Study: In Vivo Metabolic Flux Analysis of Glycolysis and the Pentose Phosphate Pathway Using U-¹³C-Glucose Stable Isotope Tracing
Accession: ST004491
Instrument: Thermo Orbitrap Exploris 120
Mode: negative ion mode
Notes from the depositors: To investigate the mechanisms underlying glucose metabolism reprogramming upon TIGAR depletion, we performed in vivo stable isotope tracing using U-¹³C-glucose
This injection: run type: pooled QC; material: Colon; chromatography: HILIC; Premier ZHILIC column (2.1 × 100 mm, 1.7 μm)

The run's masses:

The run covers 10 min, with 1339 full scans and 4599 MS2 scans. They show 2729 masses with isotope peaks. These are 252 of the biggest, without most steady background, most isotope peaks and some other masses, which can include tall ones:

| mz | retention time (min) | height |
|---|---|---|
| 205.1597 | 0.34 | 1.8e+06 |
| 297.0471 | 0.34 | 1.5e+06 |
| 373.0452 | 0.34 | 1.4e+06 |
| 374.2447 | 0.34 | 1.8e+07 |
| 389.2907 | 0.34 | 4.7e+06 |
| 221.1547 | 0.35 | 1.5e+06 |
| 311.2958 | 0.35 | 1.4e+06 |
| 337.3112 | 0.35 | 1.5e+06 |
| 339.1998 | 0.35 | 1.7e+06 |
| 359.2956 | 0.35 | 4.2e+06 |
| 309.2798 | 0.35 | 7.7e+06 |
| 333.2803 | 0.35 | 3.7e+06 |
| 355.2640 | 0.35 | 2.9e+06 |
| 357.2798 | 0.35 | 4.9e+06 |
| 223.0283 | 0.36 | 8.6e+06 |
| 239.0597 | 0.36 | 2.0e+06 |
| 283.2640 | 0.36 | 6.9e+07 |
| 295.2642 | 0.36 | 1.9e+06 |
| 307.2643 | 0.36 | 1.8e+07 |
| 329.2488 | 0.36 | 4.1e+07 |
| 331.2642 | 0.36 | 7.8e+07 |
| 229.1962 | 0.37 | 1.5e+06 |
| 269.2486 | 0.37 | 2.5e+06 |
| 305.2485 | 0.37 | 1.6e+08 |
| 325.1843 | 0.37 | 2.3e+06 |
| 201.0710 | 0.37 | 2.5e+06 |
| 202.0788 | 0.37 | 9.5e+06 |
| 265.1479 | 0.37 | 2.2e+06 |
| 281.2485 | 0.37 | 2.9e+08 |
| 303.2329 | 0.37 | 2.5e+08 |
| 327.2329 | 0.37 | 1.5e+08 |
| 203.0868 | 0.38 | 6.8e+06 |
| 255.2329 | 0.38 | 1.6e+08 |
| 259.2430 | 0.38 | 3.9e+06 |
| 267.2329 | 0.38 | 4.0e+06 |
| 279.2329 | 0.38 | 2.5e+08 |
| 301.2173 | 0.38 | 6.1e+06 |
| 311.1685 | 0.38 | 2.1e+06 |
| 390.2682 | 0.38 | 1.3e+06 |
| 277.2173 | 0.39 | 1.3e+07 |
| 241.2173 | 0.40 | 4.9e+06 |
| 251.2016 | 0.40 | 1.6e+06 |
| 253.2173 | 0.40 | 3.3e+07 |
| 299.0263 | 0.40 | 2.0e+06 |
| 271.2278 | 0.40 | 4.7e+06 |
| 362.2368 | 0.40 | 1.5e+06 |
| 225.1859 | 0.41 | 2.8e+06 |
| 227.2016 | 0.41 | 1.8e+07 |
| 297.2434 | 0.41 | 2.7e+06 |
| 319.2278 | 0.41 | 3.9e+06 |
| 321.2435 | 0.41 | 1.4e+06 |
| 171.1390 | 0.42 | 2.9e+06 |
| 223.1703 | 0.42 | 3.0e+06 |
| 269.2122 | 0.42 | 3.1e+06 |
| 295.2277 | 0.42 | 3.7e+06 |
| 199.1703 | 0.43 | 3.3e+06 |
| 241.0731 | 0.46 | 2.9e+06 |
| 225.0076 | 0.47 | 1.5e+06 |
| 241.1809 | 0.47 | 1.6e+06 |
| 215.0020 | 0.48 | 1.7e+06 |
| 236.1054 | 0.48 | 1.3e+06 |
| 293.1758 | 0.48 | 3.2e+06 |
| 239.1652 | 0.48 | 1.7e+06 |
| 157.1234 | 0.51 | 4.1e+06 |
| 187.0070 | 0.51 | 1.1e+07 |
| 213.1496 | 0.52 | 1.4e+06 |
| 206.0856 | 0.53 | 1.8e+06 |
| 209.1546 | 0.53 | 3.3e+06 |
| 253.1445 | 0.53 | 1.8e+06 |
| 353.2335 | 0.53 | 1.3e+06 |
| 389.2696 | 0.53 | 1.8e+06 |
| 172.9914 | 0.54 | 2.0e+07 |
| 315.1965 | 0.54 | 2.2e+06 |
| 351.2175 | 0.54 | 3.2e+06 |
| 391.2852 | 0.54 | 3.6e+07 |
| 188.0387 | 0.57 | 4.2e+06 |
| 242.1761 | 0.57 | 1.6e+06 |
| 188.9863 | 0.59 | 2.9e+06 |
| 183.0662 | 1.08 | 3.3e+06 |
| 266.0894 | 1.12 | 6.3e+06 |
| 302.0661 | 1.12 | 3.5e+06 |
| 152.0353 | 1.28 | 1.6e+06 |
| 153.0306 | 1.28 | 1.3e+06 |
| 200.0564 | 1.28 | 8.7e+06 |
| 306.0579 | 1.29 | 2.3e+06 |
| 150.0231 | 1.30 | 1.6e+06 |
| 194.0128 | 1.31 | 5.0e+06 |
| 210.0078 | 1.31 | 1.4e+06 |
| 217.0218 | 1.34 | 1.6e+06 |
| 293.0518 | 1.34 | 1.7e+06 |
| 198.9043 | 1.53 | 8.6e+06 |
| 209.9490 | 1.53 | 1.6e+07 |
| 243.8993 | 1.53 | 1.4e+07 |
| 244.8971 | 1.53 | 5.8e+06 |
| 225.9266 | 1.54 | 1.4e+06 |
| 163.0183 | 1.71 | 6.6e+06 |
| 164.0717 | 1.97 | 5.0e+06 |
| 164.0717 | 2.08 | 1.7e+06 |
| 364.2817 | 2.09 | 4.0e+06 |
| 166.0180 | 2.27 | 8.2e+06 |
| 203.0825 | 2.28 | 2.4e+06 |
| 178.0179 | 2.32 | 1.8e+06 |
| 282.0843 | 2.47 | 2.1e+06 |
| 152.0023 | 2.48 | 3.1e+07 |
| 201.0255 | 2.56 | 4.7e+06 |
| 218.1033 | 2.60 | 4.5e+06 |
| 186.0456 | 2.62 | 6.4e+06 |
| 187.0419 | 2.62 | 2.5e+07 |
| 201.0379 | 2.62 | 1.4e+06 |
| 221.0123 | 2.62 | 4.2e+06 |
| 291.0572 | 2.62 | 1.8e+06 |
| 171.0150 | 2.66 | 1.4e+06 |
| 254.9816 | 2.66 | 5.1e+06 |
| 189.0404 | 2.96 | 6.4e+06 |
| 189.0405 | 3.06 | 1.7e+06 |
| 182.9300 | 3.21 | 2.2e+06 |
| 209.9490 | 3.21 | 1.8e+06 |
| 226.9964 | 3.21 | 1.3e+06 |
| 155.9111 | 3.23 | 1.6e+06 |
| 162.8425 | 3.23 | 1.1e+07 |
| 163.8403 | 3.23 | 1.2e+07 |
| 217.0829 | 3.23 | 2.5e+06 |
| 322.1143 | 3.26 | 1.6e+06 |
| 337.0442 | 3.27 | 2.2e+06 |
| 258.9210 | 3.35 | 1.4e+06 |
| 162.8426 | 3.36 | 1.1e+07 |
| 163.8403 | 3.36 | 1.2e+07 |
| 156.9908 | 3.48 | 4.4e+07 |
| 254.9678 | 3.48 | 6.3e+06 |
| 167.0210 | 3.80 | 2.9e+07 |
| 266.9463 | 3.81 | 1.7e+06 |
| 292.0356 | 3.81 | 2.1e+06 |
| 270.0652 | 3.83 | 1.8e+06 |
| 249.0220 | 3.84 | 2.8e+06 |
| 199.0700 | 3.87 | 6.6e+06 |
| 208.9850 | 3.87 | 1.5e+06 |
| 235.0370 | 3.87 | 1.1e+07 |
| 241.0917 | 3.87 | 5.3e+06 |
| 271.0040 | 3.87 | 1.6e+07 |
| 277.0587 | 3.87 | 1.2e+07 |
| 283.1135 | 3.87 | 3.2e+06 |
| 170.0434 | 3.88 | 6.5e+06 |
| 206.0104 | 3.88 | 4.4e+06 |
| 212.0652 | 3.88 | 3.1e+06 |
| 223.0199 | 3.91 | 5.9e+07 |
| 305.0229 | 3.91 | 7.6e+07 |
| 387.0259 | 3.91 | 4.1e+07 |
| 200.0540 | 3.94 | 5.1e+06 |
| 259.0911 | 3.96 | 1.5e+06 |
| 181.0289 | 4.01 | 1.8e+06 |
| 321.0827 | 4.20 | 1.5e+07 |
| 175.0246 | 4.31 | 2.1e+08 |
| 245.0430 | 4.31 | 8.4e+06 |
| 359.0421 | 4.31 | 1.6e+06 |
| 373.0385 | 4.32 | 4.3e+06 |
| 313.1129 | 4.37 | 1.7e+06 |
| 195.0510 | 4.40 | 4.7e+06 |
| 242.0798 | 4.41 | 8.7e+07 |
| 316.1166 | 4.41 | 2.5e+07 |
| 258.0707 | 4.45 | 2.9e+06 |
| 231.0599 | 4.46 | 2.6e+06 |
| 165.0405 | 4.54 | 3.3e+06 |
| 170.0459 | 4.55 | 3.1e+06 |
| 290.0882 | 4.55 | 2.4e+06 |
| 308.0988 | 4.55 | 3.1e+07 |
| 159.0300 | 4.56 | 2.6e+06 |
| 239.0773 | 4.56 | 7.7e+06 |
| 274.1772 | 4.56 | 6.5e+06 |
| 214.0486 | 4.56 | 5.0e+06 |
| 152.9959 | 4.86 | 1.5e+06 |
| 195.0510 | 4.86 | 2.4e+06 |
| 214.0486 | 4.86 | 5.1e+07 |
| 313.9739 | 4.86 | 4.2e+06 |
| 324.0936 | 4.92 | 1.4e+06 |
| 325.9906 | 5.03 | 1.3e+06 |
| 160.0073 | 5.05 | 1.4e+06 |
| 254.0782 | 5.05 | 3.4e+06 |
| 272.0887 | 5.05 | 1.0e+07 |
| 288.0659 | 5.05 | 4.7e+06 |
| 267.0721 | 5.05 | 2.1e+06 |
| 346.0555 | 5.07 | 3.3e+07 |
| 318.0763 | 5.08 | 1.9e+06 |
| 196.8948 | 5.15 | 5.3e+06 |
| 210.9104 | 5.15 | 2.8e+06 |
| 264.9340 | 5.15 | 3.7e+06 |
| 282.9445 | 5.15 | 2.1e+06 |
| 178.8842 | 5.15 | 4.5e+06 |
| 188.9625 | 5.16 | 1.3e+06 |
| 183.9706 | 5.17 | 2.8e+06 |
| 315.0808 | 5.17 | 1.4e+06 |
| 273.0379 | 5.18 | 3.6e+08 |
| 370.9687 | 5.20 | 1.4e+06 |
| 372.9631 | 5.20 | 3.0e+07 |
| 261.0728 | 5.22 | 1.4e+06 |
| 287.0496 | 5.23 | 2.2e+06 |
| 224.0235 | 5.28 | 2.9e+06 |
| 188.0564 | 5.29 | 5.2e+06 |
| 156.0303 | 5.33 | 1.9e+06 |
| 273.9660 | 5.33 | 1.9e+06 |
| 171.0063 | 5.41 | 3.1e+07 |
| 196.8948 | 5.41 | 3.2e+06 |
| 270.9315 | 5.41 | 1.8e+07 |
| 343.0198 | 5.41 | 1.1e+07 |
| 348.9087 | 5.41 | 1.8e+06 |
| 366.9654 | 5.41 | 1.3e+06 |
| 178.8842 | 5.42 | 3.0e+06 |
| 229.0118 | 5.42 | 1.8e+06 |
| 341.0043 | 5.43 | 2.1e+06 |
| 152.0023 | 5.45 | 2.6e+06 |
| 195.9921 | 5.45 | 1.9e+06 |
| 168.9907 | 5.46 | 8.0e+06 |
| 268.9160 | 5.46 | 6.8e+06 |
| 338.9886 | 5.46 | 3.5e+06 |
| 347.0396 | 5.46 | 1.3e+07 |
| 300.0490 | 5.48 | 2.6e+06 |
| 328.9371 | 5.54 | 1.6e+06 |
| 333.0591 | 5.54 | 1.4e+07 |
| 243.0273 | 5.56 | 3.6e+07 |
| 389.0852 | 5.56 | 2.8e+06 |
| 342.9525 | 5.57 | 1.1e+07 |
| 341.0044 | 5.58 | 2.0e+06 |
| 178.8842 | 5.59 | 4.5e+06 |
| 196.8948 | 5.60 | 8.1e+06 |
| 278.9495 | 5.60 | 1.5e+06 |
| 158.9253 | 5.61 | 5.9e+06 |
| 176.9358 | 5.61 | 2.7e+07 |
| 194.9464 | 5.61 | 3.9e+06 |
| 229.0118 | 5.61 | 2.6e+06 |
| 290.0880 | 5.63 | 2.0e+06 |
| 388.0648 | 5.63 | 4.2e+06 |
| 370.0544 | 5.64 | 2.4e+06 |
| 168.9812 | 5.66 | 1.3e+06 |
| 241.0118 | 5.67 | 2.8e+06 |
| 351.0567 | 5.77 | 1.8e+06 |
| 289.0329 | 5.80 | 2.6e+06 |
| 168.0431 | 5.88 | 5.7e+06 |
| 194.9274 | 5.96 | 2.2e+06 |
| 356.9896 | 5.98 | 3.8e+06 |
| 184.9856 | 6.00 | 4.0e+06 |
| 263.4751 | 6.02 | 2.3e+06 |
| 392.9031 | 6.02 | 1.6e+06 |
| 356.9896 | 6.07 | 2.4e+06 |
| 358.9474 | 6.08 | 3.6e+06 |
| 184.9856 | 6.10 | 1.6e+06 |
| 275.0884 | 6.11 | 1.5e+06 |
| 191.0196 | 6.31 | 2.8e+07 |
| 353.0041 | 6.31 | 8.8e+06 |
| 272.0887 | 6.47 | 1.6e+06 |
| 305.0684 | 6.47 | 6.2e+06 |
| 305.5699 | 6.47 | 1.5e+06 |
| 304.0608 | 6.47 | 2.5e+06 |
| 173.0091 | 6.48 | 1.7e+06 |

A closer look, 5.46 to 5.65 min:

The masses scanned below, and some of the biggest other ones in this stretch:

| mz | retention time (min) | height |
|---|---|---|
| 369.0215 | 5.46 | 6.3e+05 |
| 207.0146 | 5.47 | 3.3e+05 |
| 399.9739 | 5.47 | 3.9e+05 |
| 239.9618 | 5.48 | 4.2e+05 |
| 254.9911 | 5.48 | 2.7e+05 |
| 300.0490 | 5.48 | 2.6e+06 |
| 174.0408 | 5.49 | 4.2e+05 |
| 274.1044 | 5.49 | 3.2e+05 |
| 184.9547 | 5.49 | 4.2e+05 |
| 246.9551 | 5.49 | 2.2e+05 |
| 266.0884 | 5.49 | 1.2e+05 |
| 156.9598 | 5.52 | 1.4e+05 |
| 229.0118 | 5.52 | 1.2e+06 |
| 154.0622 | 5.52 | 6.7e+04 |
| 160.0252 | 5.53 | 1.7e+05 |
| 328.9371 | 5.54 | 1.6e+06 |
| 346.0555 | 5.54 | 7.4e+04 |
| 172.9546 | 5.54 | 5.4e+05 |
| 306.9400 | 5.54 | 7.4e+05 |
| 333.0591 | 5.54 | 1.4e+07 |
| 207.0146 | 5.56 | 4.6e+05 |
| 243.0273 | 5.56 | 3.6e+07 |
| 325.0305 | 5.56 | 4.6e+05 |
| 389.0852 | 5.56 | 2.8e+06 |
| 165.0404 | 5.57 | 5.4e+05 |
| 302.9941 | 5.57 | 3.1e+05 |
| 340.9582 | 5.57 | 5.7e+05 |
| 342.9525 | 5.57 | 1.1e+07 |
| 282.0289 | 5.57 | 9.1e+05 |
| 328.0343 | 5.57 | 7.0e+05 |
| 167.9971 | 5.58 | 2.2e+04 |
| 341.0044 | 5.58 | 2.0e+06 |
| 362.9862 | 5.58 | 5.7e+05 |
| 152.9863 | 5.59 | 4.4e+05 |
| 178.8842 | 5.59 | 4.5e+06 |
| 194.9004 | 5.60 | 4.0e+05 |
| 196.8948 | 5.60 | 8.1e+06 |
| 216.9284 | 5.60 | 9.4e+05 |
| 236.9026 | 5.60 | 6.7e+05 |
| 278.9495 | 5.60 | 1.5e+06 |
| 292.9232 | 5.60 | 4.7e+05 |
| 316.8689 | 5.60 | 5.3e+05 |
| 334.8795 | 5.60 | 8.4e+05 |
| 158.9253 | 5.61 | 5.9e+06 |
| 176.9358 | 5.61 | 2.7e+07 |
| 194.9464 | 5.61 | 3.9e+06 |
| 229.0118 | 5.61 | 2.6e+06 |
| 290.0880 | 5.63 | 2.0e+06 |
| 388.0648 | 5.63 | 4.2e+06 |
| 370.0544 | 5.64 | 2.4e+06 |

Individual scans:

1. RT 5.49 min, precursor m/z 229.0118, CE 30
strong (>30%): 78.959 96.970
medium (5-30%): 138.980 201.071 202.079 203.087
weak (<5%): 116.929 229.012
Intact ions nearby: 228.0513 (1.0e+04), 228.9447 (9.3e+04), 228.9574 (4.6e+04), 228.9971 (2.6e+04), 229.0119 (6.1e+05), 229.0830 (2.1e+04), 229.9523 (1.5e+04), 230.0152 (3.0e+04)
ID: Likely formula C5H11O8P ([M-H]-, ion C5H10O8P-). Likely class: Organooxygen compounds.
Fragment ions:
  229.012 precursor
  138.980 C2H4O5P- (loss of C3H6O3)
  96.970 H2O4P-
  78.959 O3P-

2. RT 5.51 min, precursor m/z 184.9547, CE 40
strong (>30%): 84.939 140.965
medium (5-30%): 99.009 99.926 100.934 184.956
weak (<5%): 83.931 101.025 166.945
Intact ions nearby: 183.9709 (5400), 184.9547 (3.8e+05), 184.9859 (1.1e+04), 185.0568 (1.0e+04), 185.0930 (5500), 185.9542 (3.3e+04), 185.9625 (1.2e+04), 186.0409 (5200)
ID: Reads as inorganic or metal-containing ion.

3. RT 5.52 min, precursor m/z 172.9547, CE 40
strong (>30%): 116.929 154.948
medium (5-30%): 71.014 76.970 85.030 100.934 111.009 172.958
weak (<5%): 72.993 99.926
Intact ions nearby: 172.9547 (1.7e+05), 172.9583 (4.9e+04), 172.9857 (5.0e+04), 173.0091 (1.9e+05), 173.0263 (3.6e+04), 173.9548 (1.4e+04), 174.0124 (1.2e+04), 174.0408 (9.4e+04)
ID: Reads as inorganic or metal-containing ion. The spectrum may be mixed.

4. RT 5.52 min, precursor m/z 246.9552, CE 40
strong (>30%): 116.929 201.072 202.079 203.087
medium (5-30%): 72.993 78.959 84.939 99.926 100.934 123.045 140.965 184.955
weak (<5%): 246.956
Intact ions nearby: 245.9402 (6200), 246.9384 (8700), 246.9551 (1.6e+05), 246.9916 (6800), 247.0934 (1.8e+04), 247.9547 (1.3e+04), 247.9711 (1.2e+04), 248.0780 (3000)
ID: By mass alone: 72.993 C2HO3-. No confident formula. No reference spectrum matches.

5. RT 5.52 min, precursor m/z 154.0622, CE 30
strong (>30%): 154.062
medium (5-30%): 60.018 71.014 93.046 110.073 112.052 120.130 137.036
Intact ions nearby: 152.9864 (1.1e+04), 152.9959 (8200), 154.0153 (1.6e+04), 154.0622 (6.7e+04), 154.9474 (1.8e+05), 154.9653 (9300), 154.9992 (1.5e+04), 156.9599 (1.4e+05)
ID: Composition C6H8N3O2-; not identified further. Likely class: Carboxylic acids and derivatives.
Fragment ions:
  154.062 precursor
  137.036 C6H5N2O2- (loss of NH3)
  112.052 C4H6N3O- (loss of C2H2O)
  110.073 C5H8N3- (loss of CO2)
  93.046 C5H5N2- (loss of CH3NO2)
  71.014 C3H3O2- (loss of C3H5N3)

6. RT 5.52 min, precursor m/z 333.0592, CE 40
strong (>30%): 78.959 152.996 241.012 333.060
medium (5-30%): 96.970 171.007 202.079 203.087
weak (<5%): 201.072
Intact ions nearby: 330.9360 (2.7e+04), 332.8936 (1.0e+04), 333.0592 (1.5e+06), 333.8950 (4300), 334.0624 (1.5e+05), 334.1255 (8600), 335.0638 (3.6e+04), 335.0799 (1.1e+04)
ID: Likely formula C9H19O11P ([M-H]-, ion C9H18O11P-).
Fragment ions:
  333.060 precursor
  241.012 C6H10O8P- (loss of C3H8O3)
  171.007 C3H8O6P-
  152.996 C3H6O5P-
  96.970 H2O4P-
  78.959 O3P-
Possible structures for C9H19O11P [M-H]- (probability):
  Glycerylphosphoinositol, O=P(O)(OCC(O)CO)OC1C(O)C(O)C(O)C(O)C1O (49%)
  O=P(O)(OCC(O)CO)OC1OC(CO)C(O)C(O)C1O (7%)
  O=P(O)(OC(CO)CO)OC1C(O)C(O)C(O)C(O)C1O (in silico) (3%)
  none of these (41%)

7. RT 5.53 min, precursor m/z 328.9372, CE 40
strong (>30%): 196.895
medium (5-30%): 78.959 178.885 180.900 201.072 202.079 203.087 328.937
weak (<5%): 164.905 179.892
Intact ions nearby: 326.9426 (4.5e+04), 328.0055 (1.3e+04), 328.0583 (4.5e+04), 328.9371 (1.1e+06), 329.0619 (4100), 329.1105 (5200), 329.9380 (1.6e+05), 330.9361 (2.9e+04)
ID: Reads as inorganic or metal-containing ion.

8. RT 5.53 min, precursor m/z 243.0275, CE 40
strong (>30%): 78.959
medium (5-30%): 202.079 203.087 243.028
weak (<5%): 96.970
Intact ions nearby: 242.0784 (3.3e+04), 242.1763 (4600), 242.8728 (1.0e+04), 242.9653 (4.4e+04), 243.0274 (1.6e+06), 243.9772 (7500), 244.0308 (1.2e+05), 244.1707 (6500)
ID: Likely formula C6H13O8P ([M-H]-, ion C6H12O8P-).
Fragment ions:
  243.028 precursor
  96.970 H2O4P-
  78.959 O3P-

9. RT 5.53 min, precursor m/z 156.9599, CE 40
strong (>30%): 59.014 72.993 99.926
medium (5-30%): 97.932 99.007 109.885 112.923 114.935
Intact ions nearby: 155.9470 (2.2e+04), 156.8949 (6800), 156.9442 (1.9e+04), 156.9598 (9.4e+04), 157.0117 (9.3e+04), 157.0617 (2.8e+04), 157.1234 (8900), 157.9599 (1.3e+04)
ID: No confident formula. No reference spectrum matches. The spectrum may be mixed.

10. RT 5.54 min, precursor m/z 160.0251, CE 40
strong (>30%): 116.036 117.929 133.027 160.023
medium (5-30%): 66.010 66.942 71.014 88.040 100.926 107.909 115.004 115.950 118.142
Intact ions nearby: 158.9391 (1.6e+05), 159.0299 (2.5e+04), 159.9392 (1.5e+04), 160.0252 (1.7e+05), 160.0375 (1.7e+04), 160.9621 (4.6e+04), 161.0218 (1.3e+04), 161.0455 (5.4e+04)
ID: Composition C5H6NO5-; not identified further.

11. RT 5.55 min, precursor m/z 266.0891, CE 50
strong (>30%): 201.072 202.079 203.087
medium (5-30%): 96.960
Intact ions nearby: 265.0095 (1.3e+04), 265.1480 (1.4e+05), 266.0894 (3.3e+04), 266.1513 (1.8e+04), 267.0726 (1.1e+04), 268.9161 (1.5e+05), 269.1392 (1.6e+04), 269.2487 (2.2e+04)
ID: Tentative composition C10H12N5O4-. Some main peaks are unassigned, so the spectrum may be mixed.

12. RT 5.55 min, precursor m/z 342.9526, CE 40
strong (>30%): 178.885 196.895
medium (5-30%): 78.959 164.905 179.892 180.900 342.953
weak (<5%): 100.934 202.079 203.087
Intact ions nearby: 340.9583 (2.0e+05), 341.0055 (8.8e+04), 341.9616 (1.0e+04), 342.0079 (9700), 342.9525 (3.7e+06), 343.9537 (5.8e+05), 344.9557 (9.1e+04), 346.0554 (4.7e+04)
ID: Reads as inorganic or metal-containing ion.

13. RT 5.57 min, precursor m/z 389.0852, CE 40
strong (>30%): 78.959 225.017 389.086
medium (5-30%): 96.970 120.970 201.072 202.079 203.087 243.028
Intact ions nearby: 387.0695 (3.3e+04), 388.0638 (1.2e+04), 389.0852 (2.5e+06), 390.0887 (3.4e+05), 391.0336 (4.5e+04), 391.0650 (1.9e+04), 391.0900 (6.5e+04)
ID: Likely formula C12H23O12P ([M-H]-, ion C12H22O12P-). Likely class: Organooxygen compounds.
Fragment ions:
  389.086 precursor
  243.028 C6H12O8P-
  225.017 C6H10O7P-
  120.970 C2H2O4P-
  96.970 H2O4P-
  78.959 O3P-

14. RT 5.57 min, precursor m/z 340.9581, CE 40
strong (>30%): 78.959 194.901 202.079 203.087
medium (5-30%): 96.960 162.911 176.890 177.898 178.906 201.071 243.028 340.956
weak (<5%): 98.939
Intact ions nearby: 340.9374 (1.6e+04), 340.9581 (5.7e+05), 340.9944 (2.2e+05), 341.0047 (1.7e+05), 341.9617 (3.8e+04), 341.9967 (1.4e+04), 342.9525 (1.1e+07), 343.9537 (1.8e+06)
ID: Reads as inorganic or metal-containing ion.

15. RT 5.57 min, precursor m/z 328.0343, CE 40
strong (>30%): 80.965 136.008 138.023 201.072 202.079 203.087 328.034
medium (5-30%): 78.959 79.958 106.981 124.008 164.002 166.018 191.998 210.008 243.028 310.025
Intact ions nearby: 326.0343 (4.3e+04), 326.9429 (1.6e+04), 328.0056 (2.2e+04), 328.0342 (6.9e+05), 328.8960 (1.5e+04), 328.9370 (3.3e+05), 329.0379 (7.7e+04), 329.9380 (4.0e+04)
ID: Composition C9H14NO10S-; not identified further. This ion alone may not settle the call.
Fragment ions:
  328.034 precursor
  310.025 C9H12NO9S- (loss of H2O)
  210.008 C5H8NO6S-
  191.998 C5H6NO5S-
  166.018 C4H8NO4S-
  164.002 C4H6NO4S-
  138.023 C3H8NO3S-
  136.008 C3H6NO3S-
  124.008 C2H6NO3S-
  106.981 C2H3O3S-
  80.965 HO3S-

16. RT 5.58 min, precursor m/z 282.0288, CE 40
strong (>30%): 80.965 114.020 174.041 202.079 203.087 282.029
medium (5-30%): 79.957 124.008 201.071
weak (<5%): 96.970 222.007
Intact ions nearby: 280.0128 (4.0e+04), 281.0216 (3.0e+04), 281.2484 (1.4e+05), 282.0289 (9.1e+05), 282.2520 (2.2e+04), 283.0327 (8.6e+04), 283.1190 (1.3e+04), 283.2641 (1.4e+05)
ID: Likely formula C8H13NO8S ([M-H]-, ion C8H12NO8S-).
Fragment ions:
  282.029 precursor
  222.007 C6H8NO6S- (loss of C2H4O2)
  174.041 C6H8NO5-
  124.008 C2H6NO3S-
  114.020 C4H4NO3-
  80.965 HO3S-

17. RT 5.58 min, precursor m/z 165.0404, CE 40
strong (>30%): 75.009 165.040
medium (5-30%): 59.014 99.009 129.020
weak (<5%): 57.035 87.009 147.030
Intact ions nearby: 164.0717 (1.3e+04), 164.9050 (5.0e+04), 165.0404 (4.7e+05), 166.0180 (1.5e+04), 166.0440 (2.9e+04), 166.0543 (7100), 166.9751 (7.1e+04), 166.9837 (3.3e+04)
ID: [M-H]- of C5H10O6, probably Xylonic acid, O=C(O)C(O)C(O)C(O)CO. Likely class: Organooxygen compounds.
Fragment ions:
  165.040 precursor
  147.030 C5H7O5- (loss of H2O)
  129.020 C5H5O4- (loss of 2 H2O)
  99.009 C4H3O3-
  87.009 C3H3O3- (loss of C2H6O3)
  75.009 C2H3O3- (loss of C3H6O3)
  59.014 C2H3O2- acetate or sugar cross-ring ion
  57.035 C3H5O-
Possible structures for C5H10O6 [M-H]- (probability):
  Xylonic acid, O=C(O)C(O)C(O)C(O)CO (78%)
  none of these (22%)

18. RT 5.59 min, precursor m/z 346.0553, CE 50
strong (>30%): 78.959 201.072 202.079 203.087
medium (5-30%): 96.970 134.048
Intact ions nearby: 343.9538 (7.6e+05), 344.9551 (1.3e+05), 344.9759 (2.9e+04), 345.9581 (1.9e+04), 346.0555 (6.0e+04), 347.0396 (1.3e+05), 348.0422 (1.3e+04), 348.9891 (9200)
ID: Tentative composition C10H13N5O7P-. Some main peaks are unassigned, so the spectrum may be mixed.

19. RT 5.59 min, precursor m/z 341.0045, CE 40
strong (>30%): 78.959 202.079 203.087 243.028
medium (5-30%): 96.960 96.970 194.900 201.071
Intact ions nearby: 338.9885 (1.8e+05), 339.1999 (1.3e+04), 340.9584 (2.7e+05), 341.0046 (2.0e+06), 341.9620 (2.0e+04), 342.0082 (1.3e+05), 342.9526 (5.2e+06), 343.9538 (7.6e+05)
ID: Likely formula C6H16O12P2 ([M-H]-, ion C6H15O12P2-).
Fragment ions:
  243.028 C6H12O8P- (loss of H3PO4)
  96.970 H2O4P-
  78.959 O3P-
Possible structures for C6H16O12P2 [M-H]- (probability):
  1,6-di-o-phosphono-mannitol, O=P(O)(O)OCC(O)C(O)C(O)C(O)COP(=O)(O)O (39%)
  O=P(O)(O)OP(=O)(O)OCC(O)C(O)C(O)C(O)CO (10%)
  O=P(O)(O)OCC(OP(=O)(O)O)C(O)C(O)C(O)CO (7%)
  none of these (44%)

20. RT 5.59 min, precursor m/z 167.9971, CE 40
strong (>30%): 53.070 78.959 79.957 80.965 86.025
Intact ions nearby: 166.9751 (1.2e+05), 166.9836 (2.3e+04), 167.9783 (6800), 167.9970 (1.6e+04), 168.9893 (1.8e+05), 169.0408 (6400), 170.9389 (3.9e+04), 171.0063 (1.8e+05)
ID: Composition C3H6NO5S-; not identified further.
Fragment ions:
  86.025 C3H4NO2- (loss of H2O3S)
  80.965 HO3S- (loss of C3H5NO2)

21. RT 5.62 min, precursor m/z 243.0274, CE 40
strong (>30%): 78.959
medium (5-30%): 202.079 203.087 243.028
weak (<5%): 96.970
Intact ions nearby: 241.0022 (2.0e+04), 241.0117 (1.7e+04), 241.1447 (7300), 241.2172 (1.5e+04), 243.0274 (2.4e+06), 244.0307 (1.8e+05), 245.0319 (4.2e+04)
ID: Likely formula C6H13O8P ([M-H]-, ion C6H12O8P-).
Fragment ions:
  243.028 precursor
  96.970 H2O4P-
  78.959 O3P-

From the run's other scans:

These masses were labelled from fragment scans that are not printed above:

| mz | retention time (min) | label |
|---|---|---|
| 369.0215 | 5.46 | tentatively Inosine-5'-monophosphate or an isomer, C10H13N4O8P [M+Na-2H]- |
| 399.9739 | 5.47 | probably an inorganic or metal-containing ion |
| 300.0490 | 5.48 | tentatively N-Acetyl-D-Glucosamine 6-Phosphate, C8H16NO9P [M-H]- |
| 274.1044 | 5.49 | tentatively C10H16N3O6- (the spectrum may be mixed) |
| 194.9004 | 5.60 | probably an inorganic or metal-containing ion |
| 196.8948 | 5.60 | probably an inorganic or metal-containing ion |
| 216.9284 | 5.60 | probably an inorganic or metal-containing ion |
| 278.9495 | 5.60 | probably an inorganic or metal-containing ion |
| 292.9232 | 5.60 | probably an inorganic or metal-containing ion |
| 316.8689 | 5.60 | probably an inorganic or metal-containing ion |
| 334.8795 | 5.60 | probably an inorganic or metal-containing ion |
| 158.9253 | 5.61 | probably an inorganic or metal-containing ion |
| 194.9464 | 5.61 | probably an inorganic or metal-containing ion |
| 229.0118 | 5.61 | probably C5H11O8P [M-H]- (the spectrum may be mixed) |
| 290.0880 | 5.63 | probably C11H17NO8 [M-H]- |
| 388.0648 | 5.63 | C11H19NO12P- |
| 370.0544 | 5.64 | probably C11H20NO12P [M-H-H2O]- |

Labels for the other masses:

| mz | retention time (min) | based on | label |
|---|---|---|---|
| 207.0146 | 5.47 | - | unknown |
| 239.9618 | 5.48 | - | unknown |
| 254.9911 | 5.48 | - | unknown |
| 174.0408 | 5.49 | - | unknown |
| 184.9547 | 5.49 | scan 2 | probably an inorganic or metal-containing ion |
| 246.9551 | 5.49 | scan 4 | unknown |
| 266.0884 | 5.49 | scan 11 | tentatively C10H12N5O4- (the spectrum may be mixed) |
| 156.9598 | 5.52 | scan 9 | unknown |
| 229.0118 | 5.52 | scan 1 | probably C5H11O8P [M-H]- |
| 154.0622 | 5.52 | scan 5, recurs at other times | C6H8N3O2- (perhaps background, or a peak's tail) |
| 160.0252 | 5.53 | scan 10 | probably C5H6NO5- |
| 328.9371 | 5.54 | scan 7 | probably an inorganic or metal-containing ion |
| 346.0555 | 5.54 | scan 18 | tentatively C10H13N5O7P- (the spectrum may be mixed) |
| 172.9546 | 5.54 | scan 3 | probably an inorganic or metal-containing ion |
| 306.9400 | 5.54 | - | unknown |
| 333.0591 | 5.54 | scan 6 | probably C9H19O11P [M-H]- |
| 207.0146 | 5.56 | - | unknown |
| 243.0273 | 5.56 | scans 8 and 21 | probably C6H13O8P [M-H]- |
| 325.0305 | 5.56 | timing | probably [M-H+CH3COONa]- of the molecule that gives 243.0273 (C6H13O8P) |
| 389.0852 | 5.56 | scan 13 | probably C12H23O12P [M-H]- |
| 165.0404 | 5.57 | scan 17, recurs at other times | likely Xylonic acid, C5H10O6 [M-H]- (perhaps background, or a peak's tail) |
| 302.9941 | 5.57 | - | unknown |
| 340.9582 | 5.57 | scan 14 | probably an inorganic or metal-containing ion |
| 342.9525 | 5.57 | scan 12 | probably an inorganic or metal-containing ion |
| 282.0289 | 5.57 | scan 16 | probably C8H13NO8S [M-H]- |
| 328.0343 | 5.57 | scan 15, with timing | probably [M+HCOO]- of the molecule that gives 282.0289 (C8H13NO8S) |
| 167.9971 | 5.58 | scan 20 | C3H6NO5S- |
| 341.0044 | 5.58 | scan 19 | probably C6H16O12P2 [M-H]- |
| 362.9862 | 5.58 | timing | probably [M+Na-2H]- of the molecule that gives 341.0044 (C6H16O12P2) |
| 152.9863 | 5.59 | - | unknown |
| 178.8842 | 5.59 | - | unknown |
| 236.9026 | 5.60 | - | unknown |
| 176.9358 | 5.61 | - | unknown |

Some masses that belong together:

- At 5.56 min, 2 masses probably come from one molecule, C6H13O8P: 243.0273 [M-H]- and 325.0305 [M-H+CH3COONa]-.
- At 5.57 min, 2 masses probably come from one molecule, C8H13NO8S: 282.0289 [M-H]- and 328.0343 [M+HCOO]-.
- At 5.58 min, 2 masses probably come from one molecule, C6H16O12P2: 341.0044 [M-H]- and 362.9862 [M+Na-2H]-.